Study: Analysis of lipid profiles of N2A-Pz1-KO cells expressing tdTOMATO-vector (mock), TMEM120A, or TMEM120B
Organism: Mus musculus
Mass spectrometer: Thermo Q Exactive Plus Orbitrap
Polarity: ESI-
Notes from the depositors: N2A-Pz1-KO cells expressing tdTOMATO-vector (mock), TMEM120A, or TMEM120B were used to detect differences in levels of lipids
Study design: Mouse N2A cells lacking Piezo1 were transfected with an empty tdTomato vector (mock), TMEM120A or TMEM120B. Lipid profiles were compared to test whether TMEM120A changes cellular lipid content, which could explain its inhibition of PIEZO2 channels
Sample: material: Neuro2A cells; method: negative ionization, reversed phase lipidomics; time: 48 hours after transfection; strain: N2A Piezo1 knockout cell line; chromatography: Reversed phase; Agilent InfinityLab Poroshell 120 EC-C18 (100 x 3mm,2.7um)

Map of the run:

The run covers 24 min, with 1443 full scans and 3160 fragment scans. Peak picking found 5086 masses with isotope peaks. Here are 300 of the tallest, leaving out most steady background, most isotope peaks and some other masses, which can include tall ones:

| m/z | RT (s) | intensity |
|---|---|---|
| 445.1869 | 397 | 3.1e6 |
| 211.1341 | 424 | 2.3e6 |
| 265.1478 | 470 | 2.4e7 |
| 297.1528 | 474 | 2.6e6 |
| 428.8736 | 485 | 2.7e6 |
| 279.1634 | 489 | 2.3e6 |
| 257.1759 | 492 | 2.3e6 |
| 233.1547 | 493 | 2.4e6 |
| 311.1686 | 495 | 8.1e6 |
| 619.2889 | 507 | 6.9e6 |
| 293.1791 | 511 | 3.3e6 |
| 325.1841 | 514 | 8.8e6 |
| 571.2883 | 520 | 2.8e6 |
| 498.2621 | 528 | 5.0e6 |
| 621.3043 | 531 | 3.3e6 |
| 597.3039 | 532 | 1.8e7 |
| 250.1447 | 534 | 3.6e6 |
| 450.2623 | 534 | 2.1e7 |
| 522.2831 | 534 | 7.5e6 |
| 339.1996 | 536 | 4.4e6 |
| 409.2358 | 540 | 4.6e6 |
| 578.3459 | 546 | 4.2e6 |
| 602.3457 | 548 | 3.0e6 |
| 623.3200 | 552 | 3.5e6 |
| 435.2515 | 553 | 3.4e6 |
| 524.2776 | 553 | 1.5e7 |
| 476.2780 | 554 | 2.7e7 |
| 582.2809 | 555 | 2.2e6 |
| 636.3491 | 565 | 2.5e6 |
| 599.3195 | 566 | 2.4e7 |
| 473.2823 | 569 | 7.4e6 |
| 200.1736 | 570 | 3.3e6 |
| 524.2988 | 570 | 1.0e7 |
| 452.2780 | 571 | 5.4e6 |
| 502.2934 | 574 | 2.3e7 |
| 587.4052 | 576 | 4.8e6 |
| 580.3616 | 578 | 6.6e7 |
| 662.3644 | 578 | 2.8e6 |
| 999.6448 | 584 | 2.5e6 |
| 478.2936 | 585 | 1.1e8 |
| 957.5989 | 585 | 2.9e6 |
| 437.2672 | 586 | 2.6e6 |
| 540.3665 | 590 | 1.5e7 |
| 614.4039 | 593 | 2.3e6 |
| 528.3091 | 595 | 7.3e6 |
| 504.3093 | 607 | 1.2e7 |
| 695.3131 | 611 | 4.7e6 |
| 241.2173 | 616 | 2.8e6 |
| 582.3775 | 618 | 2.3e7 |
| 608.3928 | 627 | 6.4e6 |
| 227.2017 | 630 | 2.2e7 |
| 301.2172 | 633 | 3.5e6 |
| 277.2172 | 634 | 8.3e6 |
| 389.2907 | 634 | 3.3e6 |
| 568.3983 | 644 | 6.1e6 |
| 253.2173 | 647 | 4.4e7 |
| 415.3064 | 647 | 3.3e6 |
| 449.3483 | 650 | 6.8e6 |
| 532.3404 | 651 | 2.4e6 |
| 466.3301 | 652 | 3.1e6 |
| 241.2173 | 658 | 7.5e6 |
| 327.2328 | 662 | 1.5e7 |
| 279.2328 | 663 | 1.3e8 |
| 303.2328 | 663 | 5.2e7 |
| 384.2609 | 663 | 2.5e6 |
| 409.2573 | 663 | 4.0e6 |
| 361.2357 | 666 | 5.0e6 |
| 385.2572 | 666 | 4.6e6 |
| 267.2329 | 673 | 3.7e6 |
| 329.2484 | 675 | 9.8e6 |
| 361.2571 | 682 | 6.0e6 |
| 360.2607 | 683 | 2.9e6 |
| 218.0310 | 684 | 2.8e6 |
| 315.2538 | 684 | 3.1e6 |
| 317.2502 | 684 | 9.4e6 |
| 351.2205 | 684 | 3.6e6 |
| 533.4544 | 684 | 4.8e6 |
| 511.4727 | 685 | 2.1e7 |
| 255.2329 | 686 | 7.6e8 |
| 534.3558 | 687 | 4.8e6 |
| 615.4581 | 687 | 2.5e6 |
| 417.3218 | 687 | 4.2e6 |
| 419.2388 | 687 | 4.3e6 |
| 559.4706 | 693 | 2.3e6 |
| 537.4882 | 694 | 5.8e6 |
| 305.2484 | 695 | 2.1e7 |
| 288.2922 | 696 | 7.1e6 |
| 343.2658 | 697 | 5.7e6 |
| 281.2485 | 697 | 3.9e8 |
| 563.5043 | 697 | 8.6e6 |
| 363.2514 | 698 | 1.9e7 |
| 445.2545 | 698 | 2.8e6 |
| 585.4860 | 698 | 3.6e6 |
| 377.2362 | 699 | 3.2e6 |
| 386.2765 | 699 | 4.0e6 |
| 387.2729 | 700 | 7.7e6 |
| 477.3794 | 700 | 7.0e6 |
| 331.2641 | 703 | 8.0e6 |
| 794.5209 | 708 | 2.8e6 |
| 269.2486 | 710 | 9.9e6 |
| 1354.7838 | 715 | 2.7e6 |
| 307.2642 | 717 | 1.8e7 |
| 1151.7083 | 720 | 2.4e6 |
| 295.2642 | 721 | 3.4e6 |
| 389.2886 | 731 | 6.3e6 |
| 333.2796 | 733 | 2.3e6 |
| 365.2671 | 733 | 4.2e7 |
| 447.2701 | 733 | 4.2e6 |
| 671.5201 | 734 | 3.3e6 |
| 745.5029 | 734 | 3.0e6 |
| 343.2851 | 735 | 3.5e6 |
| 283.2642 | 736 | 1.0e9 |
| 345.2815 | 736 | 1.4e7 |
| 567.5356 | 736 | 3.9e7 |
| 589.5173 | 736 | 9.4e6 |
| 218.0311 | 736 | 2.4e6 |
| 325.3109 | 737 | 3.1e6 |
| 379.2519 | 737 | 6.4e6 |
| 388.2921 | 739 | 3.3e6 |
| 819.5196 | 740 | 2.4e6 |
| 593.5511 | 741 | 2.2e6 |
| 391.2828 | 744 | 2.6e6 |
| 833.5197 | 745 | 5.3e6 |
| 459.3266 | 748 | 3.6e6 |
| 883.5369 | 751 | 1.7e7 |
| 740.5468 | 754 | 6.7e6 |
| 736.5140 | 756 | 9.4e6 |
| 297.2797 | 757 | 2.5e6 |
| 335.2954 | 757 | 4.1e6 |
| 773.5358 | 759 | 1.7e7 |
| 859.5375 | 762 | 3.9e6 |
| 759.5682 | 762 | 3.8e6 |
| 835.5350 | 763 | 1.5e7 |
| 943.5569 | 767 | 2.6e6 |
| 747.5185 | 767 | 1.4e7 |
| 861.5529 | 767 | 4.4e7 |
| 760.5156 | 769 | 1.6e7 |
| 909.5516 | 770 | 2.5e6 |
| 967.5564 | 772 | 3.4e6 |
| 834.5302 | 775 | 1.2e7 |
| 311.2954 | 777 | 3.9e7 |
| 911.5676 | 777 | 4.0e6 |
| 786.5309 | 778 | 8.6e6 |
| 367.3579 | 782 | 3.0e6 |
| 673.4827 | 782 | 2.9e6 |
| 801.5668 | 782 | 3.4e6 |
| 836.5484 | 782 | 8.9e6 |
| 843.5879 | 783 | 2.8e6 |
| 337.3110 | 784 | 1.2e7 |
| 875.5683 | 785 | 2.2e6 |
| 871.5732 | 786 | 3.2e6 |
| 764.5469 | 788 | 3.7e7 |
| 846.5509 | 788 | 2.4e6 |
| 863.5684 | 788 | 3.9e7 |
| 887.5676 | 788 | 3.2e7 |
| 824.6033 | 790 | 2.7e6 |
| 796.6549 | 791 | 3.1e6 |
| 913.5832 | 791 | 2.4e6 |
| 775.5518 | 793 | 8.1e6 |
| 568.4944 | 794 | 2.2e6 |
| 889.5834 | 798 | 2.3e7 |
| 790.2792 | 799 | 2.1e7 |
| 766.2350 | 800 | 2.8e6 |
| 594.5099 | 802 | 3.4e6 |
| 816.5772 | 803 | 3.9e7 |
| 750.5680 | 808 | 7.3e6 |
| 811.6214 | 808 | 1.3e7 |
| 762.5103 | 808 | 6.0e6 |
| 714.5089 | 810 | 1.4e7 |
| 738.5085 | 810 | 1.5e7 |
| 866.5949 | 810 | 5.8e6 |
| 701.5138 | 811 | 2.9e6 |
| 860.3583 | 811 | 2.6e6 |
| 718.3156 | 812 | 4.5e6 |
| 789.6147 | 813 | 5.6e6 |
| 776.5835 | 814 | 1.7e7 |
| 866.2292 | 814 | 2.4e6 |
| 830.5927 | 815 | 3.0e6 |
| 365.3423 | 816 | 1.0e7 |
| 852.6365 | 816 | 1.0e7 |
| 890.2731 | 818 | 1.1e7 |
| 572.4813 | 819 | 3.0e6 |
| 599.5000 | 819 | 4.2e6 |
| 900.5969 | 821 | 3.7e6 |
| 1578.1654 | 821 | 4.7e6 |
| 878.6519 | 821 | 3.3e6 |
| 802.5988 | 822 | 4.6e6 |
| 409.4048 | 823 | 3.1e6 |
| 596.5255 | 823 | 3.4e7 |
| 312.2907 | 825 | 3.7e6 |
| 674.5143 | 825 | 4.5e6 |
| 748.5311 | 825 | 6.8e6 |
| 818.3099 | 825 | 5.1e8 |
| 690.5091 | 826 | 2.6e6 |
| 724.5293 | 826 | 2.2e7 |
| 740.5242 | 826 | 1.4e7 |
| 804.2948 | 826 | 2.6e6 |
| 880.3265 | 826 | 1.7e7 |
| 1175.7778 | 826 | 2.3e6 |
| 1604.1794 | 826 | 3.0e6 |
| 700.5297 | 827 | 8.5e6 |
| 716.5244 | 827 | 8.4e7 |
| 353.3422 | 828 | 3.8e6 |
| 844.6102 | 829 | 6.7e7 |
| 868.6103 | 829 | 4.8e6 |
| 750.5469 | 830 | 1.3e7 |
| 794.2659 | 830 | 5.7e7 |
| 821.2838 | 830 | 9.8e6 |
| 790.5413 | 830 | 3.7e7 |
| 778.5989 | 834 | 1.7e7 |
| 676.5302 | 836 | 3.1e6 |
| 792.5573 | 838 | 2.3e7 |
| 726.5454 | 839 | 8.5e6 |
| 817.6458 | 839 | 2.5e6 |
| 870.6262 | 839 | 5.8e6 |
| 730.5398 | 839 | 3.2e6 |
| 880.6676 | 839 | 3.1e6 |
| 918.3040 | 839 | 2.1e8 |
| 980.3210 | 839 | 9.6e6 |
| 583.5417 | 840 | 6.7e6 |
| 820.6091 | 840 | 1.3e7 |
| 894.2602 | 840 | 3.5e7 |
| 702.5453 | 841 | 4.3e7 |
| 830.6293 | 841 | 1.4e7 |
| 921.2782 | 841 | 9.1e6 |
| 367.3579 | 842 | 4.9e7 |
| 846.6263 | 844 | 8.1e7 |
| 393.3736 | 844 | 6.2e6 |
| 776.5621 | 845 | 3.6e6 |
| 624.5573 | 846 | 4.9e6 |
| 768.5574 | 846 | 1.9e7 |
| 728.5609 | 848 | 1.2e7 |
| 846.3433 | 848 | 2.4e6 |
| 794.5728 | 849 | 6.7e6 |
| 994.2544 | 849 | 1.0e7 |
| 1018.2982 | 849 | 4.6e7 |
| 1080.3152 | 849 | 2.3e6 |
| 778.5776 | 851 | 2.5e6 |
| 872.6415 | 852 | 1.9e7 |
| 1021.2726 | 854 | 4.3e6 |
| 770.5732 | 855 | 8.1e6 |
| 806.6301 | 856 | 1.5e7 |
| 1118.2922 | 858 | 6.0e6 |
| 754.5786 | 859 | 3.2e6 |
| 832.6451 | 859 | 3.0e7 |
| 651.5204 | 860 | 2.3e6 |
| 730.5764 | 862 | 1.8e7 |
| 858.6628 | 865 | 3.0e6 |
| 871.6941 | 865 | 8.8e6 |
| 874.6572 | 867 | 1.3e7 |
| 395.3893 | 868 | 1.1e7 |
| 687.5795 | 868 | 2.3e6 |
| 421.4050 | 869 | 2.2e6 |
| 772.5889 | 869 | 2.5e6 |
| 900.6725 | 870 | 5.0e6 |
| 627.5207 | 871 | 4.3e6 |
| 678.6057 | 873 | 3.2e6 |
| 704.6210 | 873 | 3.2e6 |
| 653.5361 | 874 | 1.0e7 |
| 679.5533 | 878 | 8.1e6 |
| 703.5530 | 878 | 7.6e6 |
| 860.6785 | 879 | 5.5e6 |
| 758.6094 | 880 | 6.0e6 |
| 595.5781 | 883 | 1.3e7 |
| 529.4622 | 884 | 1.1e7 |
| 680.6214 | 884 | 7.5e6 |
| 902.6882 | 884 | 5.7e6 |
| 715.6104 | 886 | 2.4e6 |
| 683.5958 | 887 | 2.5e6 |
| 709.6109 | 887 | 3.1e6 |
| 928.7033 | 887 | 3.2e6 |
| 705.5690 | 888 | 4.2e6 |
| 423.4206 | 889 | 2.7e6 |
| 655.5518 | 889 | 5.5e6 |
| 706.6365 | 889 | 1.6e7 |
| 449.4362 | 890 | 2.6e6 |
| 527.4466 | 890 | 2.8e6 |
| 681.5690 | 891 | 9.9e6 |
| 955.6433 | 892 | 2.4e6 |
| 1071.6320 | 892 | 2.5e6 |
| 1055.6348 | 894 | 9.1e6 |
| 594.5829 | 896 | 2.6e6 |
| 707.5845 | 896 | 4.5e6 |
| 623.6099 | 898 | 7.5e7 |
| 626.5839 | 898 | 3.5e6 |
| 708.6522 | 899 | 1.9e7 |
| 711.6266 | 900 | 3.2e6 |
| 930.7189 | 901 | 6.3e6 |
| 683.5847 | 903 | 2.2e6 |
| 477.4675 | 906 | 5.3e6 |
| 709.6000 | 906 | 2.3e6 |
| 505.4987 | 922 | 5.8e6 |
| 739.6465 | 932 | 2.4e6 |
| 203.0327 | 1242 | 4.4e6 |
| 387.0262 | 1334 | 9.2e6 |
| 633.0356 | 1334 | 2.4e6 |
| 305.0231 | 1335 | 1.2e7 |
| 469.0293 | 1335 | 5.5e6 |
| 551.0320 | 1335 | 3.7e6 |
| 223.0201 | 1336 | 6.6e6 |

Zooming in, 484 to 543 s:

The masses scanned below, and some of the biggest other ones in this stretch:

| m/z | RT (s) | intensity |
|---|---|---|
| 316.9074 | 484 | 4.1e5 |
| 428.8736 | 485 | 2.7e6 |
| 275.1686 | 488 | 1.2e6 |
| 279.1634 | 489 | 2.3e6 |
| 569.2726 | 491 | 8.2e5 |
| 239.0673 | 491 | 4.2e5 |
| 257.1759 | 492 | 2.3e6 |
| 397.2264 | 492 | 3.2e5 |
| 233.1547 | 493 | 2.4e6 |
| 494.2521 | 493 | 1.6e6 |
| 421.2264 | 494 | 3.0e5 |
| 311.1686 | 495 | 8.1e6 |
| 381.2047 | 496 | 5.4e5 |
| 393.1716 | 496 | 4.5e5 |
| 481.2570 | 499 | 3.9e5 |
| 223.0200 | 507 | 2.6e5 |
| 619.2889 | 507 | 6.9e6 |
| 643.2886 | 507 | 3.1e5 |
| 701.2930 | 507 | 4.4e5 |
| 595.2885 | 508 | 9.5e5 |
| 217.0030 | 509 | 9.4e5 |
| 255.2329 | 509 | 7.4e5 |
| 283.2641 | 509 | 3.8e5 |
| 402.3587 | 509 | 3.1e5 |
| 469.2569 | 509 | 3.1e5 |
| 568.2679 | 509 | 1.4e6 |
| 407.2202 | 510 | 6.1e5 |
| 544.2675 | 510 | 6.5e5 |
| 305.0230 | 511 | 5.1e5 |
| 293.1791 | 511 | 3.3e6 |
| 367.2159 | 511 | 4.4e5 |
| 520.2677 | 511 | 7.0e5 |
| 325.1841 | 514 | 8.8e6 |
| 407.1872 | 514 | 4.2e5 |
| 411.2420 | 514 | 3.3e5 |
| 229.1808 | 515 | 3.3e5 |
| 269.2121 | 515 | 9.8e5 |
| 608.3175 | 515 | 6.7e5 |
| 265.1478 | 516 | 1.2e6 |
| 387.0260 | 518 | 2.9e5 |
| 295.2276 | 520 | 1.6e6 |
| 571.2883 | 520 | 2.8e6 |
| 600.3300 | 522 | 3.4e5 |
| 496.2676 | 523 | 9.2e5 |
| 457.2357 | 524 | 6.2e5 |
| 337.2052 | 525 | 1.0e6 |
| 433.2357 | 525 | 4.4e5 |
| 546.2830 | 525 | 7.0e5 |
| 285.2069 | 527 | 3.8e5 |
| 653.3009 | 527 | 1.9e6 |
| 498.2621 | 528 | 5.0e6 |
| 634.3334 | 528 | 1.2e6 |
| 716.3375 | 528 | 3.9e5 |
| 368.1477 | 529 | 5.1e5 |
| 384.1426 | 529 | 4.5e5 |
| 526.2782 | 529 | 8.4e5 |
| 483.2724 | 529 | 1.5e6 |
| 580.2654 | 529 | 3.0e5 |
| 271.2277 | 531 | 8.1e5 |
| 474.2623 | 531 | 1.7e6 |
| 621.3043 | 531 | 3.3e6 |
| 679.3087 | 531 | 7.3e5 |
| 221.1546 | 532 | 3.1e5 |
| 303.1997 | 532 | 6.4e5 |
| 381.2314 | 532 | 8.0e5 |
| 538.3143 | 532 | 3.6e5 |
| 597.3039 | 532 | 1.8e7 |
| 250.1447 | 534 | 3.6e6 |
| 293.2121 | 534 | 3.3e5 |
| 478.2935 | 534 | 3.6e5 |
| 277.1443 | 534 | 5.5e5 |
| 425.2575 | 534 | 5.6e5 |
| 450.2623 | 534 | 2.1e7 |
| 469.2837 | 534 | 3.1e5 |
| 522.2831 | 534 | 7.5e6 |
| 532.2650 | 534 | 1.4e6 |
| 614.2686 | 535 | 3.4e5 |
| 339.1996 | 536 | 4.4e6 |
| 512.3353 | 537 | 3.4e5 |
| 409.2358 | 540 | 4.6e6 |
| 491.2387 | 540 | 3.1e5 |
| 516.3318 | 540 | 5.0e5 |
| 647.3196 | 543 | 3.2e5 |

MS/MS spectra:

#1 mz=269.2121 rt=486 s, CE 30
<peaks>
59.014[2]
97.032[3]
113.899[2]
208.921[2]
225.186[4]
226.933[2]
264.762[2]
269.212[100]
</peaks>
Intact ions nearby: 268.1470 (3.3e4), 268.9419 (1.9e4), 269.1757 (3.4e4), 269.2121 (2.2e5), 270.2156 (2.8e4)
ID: Tentative composition C16H29O3-.

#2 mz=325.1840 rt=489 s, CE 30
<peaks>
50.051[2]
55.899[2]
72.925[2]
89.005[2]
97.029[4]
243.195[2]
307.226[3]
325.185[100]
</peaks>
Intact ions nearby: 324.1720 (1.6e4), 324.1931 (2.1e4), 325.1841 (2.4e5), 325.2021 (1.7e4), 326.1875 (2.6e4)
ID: Tentative composition C18H29O3S-. This scan alone may not settle the call.

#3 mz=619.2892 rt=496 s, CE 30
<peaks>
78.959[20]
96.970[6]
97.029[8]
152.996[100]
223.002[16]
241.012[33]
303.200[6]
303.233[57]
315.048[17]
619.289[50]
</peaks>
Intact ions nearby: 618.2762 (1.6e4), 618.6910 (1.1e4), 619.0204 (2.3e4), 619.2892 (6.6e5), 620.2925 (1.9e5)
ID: Level 3: LPI 20:4 | C29H49O12P | [M-H]-. Double-bond position and branching are not determined.
Peaks:
  619.289 precursor
  315.048 C9H16O10P-
  303.233 C20H31O2-
  241.012 C6H10O8P-
  223.002 C6H8O7P-
  152.996 C3H6O5P-
  97.029 C5H5O2-
  96.970 H2O4P-
  78.959 O3P-

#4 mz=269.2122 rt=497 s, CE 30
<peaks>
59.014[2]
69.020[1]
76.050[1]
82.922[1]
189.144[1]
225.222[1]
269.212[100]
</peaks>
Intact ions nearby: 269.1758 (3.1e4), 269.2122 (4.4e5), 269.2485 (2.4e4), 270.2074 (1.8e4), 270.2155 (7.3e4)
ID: Tentative composition C16H29O3-.

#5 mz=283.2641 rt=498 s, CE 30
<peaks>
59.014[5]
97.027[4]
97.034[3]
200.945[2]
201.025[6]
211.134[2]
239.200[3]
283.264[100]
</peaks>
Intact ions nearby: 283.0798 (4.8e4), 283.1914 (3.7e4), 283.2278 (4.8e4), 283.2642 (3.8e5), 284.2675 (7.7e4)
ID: Composition C18H35O2-; not identified further.

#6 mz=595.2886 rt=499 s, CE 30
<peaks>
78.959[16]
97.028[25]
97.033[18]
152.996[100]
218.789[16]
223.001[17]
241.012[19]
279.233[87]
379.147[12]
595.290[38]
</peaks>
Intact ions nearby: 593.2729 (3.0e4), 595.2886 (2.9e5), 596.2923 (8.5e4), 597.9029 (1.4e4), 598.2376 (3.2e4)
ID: [M-H]- of LPI 18:2, C27H49O12P (rule-based lipid annotation). The chain is known only by its carbons and double bonds.
Peaks:
  595.290 precursor
  279.233 C18H31O2-
  241.012 C6H10O8P-
  223.001 C6H8O7P-
  152.996 C3H6O5P-
  78.959 O3P-

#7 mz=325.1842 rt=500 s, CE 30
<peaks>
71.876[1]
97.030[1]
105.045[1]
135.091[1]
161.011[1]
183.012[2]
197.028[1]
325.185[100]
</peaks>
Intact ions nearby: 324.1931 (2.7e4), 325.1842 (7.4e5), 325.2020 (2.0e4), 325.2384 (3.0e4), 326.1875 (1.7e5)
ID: [M-H]- of C18H30O3S; a weak lead is Dodecylbenzenesulfonic acid, CCCCCCCCCCCCc1ccc(S(=O)(=O)O)cc1 or something close to it. Likely class: Benzene and substituted derivatives.
Peaks:
  325.185 precursor
  197.028 C9H9O3S- loss of C9H20
  183.012 C8H7O3S- loss of C10H22
  97.030 C5H5O2-

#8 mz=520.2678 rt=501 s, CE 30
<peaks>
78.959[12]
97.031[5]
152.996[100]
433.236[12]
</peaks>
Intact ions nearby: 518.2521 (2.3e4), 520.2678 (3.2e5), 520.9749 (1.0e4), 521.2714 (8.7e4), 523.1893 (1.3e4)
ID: A weak lead: LPS 18:2, C24H44NO9P, [M-H]-.
Peaks:
  433.236 C21H38O7P- loss of C3H5NO2
  152.996 C3H6O5P-
  78.959 O3P-

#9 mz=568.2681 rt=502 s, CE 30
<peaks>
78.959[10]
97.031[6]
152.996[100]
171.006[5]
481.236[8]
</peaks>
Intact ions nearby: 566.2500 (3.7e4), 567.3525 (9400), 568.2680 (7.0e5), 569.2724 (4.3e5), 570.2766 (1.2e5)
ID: A weak lead: LPS 22:6, C28H44NO9P, [M-H]-.
Peaks:
  481.236 C25H38O7P- loss of C3H5NO2
  171.006 C3H8O6P-
  152.996 C3H6O5P-
  78.959 O3P-

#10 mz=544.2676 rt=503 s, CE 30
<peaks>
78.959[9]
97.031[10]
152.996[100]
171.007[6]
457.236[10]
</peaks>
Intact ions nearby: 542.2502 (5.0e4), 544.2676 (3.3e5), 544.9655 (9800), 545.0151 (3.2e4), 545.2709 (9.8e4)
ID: Lipid LPS 20:4 (C26H44NO9P, [M-H]-); chains and positions are not fixed.
Peaks:
  457.236 C23H38O7P- loss of C3H5NO2
  171.007 C3H8O6P-
  152.996 C3H6O5P-
  97.031 C5H5O2-
  78.959 O3P-

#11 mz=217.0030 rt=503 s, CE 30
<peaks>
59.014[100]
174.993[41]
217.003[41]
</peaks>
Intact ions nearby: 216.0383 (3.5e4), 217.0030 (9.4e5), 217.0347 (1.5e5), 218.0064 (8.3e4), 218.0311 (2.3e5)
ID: Mass differences fit C2H2O to 174.993. Low-mass fragments fit 59.014 C2H3O2-. Tentative formulas, best first: C7H6ClN2O4-, score 0.12.

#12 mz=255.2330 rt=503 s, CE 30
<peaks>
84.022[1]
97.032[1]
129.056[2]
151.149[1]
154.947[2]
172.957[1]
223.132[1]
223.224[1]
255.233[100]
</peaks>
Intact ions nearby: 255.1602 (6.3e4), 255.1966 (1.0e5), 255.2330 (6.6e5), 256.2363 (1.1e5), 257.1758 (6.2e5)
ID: Tentative composition C16H31O2-.

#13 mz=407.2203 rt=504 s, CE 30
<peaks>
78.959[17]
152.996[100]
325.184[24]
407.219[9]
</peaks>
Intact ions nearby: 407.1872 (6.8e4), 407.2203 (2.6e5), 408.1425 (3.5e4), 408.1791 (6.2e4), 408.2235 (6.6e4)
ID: Lipid LPA 16:1 (C19H37O7P, [M-H]-); chains and positions are not fixed.
Peaks:
  407.219 precursor
  152.996 C3H6O5P-
  78.959 O3P-

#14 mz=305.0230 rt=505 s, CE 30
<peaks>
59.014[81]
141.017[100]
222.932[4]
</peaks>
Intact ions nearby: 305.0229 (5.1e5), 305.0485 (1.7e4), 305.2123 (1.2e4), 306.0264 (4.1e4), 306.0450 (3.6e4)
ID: Probably not a sample metabolite as such: salt cluster ion, C8H12O8Na3-.

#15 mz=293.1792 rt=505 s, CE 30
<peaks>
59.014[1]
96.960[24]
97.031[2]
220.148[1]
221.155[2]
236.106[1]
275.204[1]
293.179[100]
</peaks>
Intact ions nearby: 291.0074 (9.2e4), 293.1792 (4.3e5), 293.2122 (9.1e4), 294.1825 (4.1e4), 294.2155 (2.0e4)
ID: C14H29O4S-; most likely C14H30O4S as [M-H]-. No structure assigned. Likely class: Organic sulfuric acids and derivatives. This scan alone may not settle the call.
Peaks:
  293.179 precursor
  221.155 C14H21O2-
  96.960 HO4S- loss of C14H28
  59.014 C2H3O2-

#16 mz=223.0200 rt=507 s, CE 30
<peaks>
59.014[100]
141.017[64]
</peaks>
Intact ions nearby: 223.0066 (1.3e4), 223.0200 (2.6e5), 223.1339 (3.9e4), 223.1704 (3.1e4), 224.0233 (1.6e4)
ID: Probably not a sample metabolite as such: salt cluster ion, C6H9O6Na2-.

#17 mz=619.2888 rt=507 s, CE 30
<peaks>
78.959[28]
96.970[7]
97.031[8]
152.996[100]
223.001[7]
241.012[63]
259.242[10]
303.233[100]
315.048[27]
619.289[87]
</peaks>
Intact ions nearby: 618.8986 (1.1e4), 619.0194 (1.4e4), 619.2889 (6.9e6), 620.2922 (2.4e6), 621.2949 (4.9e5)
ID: LPI 20:4, C29H49O12P, [M-H]-; lysophosphatidylinositol by its class-specific fragments.
Peaks:
  619.289 precursor
  315.048 C9H16O10P-
  303.233 C20H31O2-
  259.242 C19H31-
  241.012 C6H10O8P-
  223.001 C6H8O7P-
  152.996 C3H6O5P-
  96.970 H2O4P-
  78.959 O3P-

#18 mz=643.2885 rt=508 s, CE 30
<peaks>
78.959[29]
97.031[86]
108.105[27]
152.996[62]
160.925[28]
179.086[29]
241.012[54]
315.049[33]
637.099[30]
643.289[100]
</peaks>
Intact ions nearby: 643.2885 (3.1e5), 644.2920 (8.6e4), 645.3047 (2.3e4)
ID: Tentative composition C31H48O12P-.
Peaks:
  643.289 precursor
  241.012 C6H10O8P-
  179.086 C14H11-
  152.996 C3H6O5P-
  78.959 O3P-

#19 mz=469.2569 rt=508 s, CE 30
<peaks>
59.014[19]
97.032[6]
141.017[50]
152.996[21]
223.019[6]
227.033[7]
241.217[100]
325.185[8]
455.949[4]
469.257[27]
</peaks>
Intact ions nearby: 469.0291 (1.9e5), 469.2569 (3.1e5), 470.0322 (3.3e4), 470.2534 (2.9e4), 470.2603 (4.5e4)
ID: [M-H]- of LPG 15:0, C21H43O9P (rule-based lipid annotation).
Peaks:
  469.257 precursor
  241.217 C15H29O2-
  227.033 C6H12O7P-
  152.996 C3H6O5P-
  59.014 C2H3O2-

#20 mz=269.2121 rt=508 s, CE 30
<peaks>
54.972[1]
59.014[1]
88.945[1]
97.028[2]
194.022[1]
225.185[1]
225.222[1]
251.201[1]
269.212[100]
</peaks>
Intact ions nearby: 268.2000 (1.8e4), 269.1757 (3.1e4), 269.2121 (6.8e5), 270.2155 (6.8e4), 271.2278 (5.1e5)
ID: Tentative composition C16H29O3-.
Peaks:
  269.212 precursor
  251.201 C16H27O2- loss of H2O
  225.222 C15H29O- loss of CO2
  225.185 C14H25O2- loss of C2H4O
  97.028 C5H5O2- loss of C11H24O
  59.014 C2H3O2-

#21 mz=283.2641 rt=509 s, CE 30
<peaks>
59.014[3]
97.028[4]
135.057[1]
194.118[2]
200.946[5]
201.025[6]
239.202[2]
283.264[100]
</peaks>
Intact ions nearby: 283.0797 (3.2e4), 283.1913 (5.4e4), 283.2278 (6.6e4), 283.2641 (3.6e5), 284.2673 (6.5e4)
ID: C18H35O2-; most likely C18H36O2 as [M-H]-. No structure assigned.

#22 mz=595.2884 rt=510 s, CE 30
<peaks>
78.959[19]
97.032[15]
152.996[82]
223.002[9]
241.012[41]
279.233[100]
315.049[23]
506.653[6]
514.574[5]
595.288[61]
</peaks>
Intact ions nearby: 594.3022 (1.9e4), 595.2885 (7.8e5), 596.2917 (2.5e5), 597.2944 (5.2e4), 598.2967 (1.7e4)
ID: LPI 18:2, C27H49O12P, [M-H]-; lysophosphatidylinositol by its class-specific fragments.
Peaks:
  595.288 precursor
  279.233 C18H31O2-
  241.012 C6H10O8P-
  223.002 C6H8O7P-
  152.996 C3H6O5P-
  78.959 O3P-

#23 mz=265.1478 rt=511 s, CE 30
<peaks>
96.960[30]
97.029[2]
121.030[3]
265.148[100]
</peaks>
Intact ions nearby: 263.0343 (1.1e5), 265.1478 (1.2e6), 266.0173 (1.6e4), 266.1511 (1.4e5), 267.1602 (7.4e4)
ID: Likely Dodecyl sulfate, CCCCCCCCCCCCOS(=O)(=O)O or a close isomer (C12H26O4S, [M-H]-). Likely class: Organic sulfuric acids and derivatives.
Peaks:
  265.148 precursor
  97.029 C5H5O2-
  96.960 HO4S- loss of C12H24

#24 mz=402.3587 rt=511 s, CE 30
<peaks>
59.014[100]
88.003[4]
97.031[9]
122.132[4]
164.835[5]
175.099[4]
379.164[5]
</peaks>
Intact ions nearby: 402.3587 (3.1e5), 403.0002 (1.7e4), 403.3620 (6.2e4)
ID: Tentative formulas, best first: C23H48NO4-, score 0.87. If right, neutral C23H49NO4, [M-H]-. Under C23H48NO4-: assigned ions: 97.031 C5H5O2-, 88.003 C2H2NO3-, 59.014 C2H3O2-.

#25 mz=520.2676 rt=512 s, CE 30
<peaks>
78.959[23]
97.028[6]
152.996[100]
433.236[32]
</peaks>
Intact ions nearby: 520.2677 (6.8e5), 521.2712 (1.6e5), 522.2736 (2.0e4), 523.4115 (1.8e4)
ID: A weak lead: LPS 18:2, C24H44NO9P, [M-H]-.
Peaks:
  433.236 C21H38O7P- loss of C3H5NO2
  152.996 C3H6O5P-
  78.959 O3P-

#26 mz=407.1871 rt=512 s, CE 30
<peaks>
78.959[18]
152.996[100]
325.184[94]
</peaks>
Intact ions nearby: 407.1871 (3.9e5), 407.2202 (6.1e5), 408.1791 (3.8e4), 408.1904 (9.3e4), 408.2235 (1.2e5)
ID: This mass peaks at the same time as that of scan 7, and together they fit one molecule, C18H30O3S, as [M-H]- there and [M-H+CH3COONa]- here. Going by this scan only: Tentative formulas, best first: C18H32O8P-, score 0.32. The spectrum may be mixed.

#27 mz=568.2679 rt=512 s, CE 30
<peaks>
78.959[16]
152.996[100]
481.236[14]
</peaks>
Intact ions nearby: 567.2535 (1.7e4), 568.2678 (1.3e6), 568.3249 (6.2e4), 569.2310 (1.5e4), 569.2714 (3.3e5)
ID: A weak lead: LPS 22:6, C28H44NO9P, [M-H]-.
Peaks:
  481.236 C25H38O7P- loss of C3H5NO2
  152.996 C3H6O5P-
  78.959 O3P-

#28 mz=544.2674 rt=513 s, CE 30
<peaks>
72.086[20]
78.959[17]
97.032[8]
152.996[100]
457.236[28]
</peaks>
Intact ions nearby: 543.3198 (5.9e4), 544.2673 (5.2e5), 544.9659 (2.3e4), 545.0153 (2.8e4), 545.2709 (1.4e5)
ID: Lipid LPS 20:4 (C26H44NO9P, [M-H]-); chains and positions are not fixed.
Peaks:
  457.236 C23H38O7P- loss of C3H5NO2
  152.996 C3H6O5P-
  78.959 O3P-

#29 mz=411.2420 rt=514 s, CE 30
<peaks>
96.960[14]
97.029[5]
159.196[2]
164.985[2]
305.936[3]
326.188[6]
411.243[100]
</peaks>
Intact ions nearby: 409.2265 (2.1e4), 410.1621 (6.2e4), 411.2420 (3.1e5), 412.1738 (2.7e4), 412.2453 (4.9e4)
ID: [M-H]- of C19H40O7S; a weak lead is 2-[2-(2-tridecoxyethoxy)ethoxy]ethyl hydrogen sulfate, CCCCCCCCCCCCCOCCOCCOCCOS(=O)(=O)O or something close to it.
Peaks:
  411.243 precursor
  164.985 C4H5O5S-
  97.029 C5H5O2-
  96.960 HO4S-

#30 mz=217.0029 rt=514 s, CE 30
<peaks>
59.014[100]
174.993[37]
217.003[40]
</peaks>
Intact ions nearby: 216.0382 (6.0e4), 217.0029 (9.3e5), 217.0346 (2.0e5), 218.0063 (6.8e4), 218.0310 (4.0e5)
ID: Mass differences fit C2H2O to 174.993. Low-mass fragments fit 59.014 C2H3O2-. Tentative formulas, best first: C6H6N2O5P-, score 0.17.

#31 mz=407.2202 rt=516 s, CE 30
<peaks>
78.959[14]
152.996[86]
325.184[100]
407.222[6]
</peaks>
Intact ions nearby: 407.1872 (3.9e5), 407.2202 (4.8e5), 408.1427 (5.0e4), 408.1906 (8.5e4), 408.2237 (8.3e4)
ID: Tentative composition C19H36O7P-. Much of the strong signal is not assigned to this ion.

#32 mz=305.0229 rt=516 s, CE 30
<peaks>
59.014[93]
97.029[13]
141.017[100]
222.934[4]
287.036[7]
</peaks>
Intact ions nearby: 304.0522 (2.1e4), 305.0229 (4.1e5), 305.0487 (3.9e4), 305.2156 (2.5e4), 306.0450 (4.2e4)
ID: Probably not a sample metabolite as such: salt cluster ion, C8H12O8Na3-.

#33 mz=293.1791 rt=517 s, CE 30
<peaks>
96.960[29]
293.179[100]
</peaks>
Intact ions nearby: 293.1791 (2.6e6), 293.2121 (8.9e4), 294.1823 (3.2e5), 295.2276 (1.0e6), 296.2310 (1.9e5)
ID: C14H29O4S-; most likely C14H30O4S as [M-H]-. No structure assigned. Likely class: Organic sulfuric acids and derivatives.
Peaks:
  293.179 precursor
  96.960 HO4S- loss of C14H28

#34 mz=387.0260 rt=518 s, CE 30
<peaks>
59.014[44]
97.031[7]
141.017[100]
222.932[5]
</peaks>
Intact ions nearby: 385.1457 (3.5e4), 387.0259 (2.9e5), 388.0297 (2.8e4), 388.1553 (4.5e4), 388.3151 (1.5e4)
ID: Probably not a sample metabolite as such: salt cluster ion, C10H15O10Na4-.

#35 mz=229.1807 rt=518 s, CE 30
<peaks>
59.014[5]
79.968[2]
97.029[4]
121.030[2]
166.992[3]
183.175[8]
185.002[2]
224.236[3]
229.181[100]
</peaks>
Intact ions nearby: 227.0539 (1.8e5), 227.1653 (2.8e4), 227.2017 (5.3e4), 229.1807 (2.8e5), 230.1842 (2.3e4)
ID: Composition C13H25O3-; not identified further.
Peaks:
  229.181 precursor
  183.175 C12H23O- loss of CH2O2
  97.029 C5H5O2-
  59.014 C2H3O2- loss of C11H22O

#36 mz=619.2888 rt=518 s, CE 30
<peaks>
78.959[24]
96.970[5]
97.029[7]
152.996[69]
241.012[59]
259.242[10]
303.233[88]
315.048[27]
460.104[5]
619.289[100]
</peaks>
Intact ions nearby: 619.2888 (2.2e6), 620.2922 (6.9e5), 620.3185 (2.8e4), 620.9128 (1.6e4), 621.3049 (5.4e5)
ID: Level 3: LPI 20:4 | C29H49O12P | [M-H]-.
Peaks:
  619.289 precursor
  315.048 C9H16O10P-
  303.233 C20H31O2-
  259.242 C19H31-
  241.012 C6H10O8P-
  152.996 C3H6O5P-
  97.029 C5H5O2-
  96.970 H2O4P-
  78.959 O3P-

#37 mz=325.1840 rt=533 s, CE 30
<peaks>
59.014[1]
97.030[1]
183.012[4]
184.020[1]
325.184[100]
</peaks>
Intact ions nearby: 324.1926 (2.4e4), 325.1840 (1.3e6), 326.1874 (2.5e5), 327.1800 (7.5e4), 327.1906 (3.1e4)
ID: C18H29O3S-; most likely C18H30O3S as [M-H]-. No structure assigned. Likely class: Benzene and substituted derivatives.
Peaks:
  325.184 precursor
  184.020 C8H8O3S-•
  183.012 C8H7O3S- loss of C10H22
  97.030 C5H5O2-
  59.014 C2H3O2-
Candidates for C18H30O3S [M-H]-, with the chance of each:
  4-dodecan-3-ylbenzenesulfonic acid, CCCCCCCCCC(CC)c1ccc(S(=O)(=O)O)cc1: 0.17
  4-dodecan-2-ylbenzenesulfonic acid, CCCCCCCCCCC(C)c1ccc(S(=O)(=O)O)cc1: 0.11
  Dodecylbenzenesulfonic acid, CCCCCCCCCCCCc1ccc(S(=O)(=O)O)cc1: 0.11
  4-dodecan-4-ylbenzenesulfonic acid, CCCCCCCCC(CCC)c1ccc(S(=O)(=O)O)cc1: 0.04
  4-dodecan-5-ylbenzenesulfonic acid, CCCCCCCC(CCCC)c1ccc(S(=O)(=O)O)cc1: 0.03
  none of these: 0.54

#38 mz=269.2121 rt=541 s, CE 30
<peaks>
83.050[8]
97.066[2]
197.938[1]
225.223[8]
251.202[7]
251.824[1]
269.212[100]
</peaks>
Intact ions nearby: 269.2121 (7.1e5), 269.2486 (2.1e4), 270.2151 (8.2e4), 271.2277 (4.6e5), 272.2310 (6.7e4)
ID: Composition C16H29O3-; not identified further.
Peaks:
  269.212 precursor
  251.202 C16H27O2- loss of H2O
  225.223 C15H29O- loss of CO2
  97.066 C6H9O- loss of C10H20O2
  83.050 C5H7O- loss of C11H22O2

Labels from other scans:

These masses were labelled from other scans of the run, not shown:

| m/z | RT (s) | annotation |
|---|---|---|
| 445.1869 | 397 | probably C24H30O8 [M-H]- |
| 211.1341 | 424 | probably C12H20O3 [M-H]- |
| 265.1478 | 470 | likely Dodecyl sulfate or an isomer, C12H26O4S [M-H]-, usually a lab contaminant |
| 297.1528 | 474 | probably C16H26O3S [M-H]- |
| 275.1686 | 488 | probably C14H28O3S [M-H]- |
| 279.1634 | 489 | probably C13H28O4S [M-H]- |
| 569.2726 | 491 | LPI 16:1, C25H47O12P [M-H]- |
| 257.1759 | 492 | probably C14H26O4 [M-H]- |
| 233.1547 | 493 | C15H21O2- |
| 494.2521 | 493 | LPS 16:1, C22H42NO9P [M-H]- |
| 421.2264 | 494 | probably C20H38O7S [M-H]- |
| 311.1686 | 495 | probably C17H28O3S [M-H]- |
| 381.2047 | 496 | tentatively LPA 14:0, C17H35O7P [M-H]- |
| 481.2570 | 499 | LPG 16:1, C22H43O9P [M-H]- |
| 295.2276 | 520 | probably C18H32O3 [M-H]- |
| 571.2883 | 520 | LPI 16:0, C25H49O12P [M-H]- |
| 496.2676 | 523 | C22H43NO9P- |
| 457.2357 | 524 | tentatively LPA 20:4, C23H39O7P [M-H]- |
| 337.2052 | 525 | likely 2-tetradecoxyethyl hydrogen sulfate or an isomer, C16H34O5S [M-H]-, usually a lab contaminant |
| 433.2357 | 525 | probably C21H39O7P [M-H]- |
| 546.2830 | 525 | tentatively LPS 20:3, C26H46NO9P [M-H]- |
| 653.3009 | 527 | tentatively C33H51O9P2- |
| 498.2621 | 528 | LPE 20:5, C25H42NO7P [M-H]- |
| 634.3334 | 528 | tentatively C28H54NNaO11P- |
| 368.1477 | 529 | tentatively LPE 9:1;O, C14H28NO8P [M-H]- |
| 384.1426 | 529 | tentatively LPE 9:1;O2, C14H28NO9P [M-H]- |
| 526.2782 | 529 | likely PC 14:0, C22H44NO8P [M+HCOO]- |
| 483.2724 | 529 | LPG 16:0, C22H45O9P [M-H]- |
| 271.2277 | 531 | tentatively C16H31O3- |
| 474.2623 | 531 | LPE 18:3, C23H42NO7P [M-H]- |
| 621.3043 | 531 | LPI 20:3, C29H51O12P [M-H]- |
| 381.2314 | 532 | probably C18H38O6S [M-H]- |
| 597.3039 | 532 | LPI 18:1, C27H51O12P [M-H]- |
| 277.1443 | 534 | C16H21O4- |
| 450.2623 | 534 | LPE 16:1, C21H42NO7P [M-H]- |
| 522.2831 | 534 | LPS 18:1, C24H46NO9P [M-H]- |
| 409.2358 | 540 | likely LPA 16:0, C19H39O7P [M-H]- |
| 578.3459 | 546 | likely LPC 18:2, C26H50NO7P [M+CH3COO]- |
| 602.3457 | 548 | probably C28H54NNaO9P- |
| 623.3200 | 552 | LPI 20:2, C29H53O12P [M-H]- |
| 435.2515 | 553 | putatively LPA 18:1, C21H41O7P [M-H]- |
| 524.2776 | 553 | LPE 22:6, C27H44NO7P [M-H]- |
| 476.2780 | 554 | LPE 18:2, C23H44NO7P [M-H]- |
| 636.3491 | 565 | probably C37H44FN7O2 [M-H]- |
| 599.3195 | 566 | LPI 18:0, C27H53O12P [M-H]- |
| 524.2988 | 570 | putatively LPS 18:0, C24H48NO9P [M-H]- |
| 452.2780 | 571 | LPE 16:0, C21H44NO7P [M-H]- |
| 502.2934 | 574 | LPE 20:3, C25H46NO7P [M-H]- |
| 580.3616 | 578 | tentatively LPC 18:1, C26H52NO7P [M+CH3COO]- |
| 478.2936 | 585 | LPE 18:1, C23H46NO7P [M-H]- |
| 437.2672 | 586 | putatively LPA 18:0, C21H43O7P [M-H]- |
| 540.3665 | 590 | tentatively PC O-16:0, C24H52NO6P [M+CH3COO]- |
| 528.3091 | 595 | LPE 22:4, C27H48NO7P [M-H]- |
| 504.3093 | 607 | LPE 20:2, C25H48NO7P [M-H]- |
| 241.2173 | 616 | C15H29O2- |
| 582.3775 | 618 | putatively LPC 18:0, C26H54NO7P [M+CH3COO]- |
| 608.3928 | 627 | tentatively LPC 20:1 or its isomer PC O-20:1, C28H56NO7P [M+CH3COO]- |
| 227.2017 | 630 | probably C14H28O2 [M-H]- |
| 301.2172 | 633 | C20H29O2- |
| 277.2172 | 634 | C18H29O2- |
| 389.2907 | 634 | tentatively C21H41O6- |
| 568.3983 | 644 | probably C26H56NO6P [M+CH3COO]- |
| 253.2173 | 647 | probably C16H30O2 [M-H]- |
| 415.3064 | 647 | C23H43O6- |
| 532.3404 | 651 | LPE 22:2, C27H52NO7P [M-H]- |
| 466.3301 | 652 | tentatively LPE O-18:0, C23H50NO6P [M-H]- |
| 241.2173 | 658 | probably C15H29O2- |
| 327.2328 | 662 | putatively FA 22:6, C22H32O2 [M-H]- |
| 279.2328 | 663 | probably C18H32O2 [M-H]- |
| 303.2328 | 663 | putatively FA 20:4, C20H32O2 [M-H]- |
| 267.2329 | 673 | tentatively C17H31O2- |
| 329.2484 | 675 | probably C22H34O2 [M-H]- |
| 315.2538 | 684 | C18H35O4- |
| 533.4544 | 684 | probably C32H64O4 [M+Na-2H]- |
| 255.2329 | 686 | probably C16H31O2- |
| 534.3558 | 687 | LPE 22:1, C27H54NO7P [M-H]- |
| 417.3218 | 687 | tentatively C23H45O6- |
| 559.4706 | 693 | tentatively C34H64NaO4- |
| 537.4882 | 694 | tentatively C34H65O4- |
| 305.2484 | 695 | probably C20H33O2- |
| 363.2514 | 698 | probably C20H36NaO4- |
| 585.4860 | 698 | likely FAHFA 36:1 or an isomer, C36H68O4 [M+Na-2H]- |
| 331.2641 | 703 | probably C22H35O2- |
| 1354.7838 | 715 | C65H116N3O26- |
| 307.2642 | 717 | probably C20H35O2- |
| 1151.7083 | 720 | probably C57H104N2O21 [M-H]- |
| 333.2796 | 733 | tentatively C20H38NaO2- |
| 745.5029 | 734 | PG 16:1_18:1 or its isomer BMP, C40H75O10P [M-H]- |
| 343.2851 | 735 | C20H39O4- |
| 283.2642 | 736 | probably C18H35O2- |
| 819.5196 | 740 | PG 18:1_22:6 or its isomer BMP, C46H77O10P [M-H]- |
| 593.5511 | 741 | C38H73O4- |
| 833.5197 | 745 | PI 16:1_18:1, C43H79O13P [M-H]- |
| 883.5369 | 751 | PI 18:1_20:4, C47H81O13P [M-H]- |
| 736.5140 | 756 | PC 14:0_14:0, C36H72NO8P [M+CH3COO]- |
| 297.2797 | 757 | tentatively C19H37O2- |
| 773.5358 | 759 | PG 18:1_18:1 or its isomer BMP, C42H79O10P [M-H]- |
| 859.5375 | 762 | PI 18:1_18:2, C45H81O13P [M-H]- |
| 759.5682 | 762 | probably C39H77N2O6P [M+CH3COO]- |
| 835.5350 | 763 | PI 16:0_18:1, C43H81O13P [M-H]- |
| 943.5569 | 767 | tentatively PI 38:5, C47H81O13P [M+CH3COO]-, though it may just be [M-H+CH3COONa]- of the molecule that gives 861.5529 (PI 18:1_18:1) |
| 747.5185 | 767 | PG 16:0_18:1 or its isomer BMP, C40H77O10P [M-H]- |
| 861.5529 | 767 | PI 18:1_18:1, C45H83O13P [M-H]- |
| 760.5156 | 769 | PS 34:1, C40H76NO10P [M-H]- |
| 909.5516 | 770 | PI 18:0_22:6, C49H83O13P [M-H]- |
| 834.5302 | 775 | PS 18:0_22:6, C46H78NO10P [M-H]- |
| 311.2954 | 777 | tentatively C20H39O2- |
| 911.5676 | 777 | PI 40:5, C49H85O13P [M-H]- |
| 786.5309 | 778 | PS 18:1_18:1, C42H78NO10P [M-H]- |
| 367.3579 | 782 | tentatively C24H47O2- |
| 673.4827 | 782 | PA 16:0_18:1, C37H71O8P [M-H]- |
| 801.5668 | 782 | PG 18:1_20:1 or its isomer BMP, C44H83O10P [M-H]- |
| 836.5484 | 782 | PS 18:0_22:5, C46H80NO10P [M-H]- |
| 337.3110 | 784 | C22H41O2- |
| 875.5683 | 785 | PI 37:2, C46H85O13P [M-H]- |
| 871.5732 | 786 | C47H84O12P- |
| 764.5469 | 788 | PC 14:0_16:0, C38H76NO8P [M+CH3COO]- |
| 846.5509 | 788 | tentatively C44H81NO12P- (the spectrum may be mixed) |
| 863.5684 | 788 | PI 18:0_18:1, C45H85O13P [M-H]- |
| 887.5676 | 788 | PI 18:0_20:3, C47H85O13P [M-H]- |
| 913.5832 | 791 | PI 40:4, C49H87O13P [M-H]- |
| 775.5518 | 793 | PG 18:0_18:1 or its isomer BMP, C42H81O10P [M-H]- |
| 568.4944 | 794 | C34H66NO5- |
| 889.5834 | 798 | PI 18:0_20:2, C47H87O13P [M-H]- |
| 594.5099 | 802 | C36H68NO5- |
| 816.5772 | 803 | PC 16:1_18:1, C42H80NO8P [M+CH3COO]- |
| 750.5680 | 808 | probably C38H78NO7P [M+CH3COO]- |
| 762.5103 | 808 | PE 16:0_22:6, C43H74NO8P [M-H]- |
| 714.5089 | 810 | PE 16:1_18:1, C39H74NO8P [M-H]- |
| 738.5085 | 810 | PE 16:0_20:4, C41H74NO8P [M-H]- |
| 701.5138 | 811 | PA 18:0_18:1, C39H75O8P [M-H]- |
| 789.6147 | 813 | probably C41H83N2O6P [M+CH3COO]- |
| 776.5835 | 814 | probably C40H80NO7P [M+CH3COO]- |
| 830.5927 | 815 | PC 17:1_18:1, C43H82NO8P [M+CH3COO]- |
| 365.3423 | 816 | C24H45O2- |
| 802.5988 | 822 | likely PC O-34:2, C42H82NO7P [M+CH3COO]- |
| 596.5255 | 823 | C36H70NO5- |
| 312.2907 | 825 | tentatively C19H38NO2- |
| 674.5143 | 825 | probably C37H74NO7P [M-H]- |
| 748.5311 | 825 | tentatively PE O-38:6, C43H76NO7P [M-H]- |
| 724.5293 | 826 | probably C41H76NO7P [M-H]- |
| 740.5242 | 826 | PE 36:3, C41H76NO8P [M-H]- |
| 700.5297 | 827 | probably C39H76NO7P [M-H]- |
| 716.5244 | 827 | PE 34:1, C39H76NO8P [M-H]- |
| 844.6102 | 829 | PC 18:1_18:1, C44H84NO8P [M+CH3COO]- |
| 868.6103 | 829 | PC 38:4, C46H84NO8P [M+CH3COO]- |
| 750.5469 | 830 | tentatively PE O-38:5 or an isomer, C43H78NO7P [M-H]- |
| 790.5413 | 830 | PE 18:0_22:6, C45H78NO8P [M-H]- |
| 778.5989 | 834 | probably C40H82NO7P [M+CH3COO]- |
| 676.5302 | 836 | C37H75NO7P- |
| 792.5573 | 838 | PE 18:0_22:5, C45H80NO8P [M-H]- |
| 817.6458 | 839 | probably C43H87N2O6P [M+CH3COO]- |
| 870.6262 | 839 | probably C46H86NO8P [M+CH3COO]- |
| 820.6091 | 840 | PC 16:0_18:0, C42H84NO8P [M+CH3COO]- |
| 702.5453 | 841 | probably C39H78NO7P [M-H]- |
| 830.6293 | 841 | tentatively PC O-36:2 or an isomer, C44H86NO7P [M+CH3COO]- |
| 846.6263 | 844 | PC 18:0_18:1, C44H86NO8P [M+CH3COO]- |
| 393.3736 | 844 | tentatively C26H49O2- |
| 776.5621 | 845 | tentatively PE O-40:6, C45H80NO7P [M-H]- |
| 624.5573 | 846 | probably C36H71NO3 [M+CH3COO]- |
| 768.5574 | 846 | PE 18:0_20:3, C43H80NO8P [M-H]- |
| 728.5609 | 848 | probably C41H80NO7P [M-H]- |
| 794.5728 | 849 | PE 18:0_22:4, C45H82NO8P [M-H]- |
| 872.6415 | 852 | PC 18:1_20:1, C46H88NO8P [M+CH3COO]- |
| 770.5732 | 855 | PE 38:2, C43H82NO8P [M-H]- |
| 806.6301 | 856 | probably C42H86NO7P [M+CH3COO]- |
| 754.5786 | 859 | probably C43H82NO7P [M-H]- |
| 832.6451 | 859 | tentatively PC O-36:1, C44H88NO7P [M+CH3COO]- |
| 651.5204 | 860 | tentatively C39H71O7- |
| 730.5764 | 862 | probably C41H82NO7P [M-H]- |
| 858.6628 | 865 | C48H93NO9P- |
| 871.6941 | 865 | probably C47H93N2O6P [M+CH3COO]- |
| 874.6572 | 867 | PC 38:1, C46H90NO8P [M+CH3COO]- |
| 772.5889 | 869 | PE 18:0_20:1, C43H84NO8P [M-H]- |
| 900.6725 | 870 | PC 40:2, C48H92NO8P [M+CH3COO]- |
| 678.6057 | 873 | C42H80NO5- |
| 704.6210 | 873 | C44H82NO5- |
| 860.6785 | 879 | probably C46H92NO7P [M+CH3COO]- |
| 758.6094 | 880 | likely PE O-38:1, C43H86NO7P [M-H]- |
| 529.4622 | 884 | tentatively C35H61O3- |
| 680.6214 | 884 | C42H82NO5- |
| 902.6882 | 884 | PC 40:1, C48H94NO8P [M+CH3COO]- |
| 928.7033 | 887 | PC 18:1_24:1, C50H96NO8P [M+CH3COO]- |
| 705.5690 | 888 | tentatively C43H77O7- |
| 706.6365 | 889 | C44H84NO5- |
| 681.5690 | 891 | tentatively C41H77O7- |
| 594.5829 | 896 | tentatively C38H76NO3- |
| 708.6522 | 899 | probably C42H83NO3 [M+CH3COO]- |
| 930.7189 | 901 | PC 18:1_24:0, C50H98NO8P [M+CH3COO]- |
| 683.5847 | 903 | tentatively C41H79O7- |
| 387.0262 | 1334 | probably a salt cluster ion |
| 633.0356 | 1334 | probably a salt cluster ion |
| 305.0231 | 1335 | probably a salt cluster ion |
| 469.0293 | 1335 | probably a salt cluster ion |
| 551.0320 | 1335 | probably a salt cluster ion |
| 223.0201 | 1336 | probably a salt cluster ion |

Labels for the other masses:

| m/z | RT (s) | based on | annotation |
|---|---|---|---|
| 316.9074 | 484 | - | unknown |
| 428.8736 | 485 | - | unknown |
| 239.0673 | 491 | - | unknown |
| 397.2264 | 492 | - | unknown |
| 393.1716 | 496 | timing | probably [M-H+CH3COONa]- of the molecule that gives 311.1686 (C17H28O3S) |
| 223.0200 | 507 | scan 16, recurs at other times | probably a salt cluster ion (perhaps background, or a peak's tail) |
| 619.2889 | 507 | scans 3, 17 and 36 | LPI 20:4, C29H49O12P [M-H]- |
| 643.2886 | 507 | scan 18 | tentatively C31H48O12P- |
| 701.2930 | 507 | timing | probably [M-H+CH3COONa]- of the molecule that gives 619.2889 (LPI 20:4) |
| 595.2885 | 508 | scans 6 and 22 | LPI 18:2, C27H49O12P [M-H]- |
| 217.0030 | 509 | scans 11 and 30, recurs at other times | unknown (perhaps background, or a peak's tail) |
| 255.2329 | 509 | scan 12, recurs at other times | tentatively C16H31O2- (perhaps background, or a peak's tail) |
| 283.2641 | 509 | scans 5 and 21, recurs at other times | probably C18H36O2 [M-H]- (perhaps background, or a peak's tail) |
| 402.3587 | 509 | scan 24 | unknown |
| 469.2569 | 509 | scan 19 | LPG 15:0, C21H43O9P [M-H]- |
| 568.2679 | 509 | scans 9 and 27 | tentatively LPS 22:6, C28H44NO9P [M-H]- |
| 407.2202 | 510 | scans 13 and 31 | LPA 16:1, C19H37O7P [M-H]- |
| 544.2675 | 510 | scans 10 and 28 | LPS 20:4, C26H44NO9P [M-H]- |
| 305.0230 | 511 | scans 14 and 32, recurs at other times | probably a salt cluster ion (perhaps background, or a peak's tail) |
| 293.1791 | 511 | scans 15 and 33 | probably C14H30O4S [M-H]- |
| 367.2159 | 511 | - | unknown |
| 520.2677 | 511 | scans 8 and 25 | tentatively LPS 18:2, C24H44NO9P [M-H]- |
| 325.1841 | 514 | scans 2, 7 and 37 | tentatively Dodecylbenzenesulfonic acid or an isomer, C18H30O3S [M-H]-, usually a lab contaminant |
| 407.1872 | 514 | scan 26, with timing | probably [M-H+CH3COONa]- of the molecule that gives 325.1841 (tentatively Dodecylbenzenesulfonic acid or an isomer), usually a lab contaminant |
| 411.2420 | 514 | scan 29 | tentatively 2-[2-(2-tridecoxyethoxy)ethoxy]ethyl hydrogen sulfate or an isomer, C19H40O7S [M-H]-, usually a lab contaminant |
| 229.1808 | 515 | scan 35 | C13H25O3- |
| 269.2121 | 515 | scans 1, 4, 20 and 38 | tentatively C16H29O3- |
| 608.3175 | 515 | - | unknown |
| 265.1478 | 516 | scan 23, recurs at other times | likely Dodecyl sulfate or an isomer, C12H26O4S [M-H]-, usually a lab contaminant (perhaps background, or a peak's tail) |
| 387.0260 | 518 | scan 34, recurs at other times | probably a salt cluster ion (perhaps background, or a peak's tail) |
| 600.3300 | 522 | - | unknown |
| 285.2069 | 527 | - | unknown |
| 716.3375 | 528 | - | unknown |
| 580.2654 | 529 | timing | probably [M-H+CH3COONa]- of the molecule that gives 498.2621 (LPE 20:5) |
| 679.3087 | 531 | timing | probably [M-H+CH3COONa]- of the molecule that gives 597.3039 (LPI 18:1) |
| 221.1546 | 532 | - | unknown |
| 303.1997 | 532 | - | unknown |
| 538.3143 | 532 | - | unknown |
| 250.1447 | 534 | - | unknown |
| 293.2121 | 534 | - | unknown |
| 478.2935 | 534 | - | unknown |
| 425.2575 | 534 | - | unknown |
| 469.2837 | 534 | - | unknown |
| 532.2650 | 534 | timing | probably [M-H+CH3COONa]- of the molecule that gives 450.2623 (LPE 16:1) |
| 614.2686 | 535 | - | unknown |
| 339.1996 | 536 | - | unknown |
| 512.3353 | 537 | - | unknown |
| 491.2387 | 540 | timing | probably [M-H+CH3COONa]- of the molecule that gives 409.2358 (likely LPA 16:0) |
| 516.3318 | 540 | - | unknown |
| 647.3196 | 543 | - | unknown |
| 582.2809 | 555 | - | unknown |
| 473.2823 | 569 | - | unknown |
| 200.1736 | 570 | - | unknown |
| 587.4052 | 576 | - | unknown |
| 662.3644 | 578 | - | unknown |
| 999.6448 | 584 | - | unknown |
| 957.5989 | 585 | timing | probably [2M-H]- of the molecule that gives 478.2936 (LPE 18:1) |
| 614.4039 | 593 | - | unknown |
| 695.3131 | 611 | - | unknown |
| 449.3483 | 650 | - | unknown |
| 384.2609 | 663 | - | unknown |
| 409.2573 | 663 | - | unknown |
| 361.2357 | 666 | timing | probably [M-H+CH3COONa]- of the molecule that gives 279.2328 (C18H32O2) |
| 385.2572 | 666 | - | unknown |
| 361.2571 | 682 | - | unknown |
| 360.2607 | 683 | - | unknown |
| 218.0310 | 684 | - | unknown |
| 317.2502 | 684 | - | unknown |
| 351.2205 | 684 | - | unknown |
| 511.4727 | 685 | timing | probably [M-H]- of the molecule that gives 533.4544 (C32H64O4) |
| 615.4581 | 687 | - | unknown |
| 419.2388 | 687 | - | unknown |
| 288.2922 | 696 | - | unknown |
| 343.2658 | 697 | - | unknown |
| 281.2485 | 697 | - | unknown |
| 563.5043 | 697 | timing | probably [M-H]- of the molecule that gives 585.4860 (likely FAHFA 36:1 or an isomer) |
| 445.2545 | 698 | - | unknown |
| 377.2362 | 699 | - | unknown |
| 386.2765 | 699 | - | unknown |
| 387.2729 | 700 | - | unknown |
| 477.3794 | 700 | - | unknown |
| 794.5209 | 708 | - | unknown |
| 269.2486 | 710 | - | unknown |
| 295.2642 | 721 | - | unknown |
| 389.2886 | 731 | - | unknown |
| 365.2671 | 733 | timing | probably [M-H+CH3COONa]- of the molecule that gives 283.2642 (C18H36O2) |
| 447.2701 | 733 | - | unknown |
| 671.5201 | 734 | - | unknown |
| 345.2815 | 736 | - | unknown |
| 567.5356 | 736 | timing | probably [2M-H]- of the molecule that gives 283.2642 (C18H36O2) |
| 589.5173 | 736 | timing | probably [2M+Na-2H]- of the molecule that gives 283.2642 (C18H36O2) |
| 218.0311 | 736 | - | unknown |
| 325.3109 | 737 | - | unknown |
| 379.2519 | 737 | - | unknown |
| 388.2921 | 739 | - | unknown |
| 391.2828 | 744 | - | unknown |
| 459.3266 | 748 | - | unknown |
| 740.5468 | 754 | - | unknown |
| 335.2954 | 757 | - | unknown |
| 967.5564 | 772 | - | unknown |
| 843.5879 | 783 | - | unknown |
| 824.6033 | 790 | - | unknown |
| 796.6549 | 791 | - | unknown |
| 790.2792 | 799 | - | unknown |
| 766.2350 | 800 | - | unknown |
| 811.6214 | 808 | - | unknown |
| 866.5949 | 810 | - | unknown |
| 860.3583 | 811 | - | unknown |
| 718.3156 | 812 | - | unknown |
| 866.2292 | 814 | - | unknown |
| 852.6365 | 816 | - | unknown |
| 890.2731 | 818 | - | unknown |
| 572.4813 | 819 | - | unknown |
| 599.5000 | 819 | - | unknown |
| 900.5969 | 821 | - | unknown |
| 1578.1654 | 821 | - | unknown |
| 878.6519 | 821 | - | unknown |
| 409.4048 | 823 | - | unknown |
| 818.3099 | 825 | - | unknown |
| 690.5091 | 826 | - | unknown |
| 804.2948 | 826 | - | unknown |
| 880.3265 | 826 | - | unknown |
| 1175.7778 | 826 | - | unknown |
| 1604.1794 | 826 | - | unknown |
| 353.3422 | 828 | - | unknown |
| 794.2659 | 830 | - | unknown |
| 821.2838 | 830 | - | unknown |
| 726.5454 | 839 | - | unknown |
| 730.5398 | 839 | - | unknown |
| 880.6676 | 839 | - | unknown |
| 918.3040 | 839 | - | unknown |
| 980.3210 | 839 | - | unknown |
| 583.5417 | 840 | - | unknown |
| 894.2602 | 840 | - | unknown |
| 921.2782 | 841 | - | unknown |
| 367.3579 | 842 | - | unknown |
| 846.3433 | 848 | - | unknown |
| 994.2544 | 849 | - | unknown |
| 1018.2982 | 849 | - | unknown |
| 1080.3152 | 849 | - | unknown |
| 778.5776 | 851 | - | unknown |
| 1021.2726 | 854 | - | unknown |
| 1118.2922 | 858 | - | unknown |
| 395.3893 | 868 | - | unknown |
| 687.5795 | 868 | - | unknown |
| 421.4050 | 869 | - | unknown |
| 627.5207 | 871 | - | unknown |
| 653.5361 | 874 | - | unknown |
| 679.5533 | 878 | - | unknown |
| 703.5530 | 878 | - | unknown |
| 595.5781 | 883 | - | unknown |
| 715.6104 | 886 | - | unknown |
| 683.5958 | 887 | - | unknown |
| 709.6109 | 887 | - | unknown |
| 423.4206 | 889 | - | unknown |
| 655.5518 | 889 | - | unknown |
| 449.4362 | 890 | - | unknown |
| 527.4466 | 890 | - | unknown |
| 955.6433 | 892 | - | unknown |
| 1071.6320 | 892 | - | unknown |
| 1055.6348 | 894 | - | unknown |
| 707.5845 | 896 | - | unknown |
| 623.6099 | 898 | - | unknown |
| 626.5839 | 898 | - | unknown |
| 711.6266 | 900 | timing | probably [M+NO3]- of the molecule that gives 708.6522 (C42H83NO3) |
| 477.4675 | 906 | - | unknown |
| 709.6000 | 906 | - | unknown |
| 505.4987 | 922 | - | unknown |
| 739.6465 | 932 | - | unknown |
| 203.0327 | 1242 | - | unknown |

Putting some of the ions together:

- At 495 s, 2 masses probably come from one molecule, C17H28O3S: 311.1686 [M-H]- and 393.1716 [M-H+CH3COONa]-.
- At 507 s, 2 masses probably come from one molecule, LPI 20:4 (C29H49O12P): 619.2889 [M-H]- and 701.2930 [M-H+CH3COONa]-.
- At 514 s, 2 masses probably come from one molecule, tentatively Dodecylbenzenesulfonic acid or an isomer (C18H30O3S), usually a lab contaminant: 325.1841 [M-H]- and 407.1872 [M-H+CH3COONa]-.
- At 528 s, 2 masses probably come from one molecule, LPE 20:5 (C25H42NO7P): 498.2621 [M-H]- and 580.2654 [M-H+CH3COONa]-.
- At 532 s, 2 masses probably come from one molecule, LPI 18:1 (C27H51O12P): 597.3039 [M-H]- and 679.3087 [M-H+CH3COONa]-.
- At 534 s, 2 masses probably come from one molecule, LPE 16:1 (C21H42NO7P): 450.2623 [M-H]- and 532.2650 [M-H+CH3COONa]-.
- At 540 s, 2 masses probably come from one molecule, likely LPA 16:0 (C19H39O7P): 409.2358 [M-H]- and 491.2387 [M-H+CH3COONa]-.
- At 585 s, 2 masses probably come from one molecule, LPE 18:1 (C23H46NO7P): 478.2936 [M-H]- and 957.5989 [2M-H]-.
- At 663 s, 2 masses probably come from one molecule, C18H32O2: 279.2328 [M-H]- and 361.2357 [M-H+CH3COONa]-.
- At 684 s, 2 masses probably come from one molecule, C32H64O4: 533.4544 [M+Na-2H]- and 511.4727 [M-H]-.
- At 698 s, 2 masses probably come from one molecule, likely FAHFA 36:1 or an isomer (C36H68O4): 585.4860 [M+Na-2H]- and 563.5043 [M-H]-.
- At 736 s, 4 masses probably come from one molecule, C18H36O2: 283.2642 [M-H]-, 365.2671 [M-H+CH3COONa]-, 567.5356 [2M-H]- and 589.5173 [2M+Na-2H]-.
- At 899 s, 2 masses probably come from one molecule, C42H83NO3: 708.6522 [M+CH3COO]- and 711.6266 [M+NO3]-.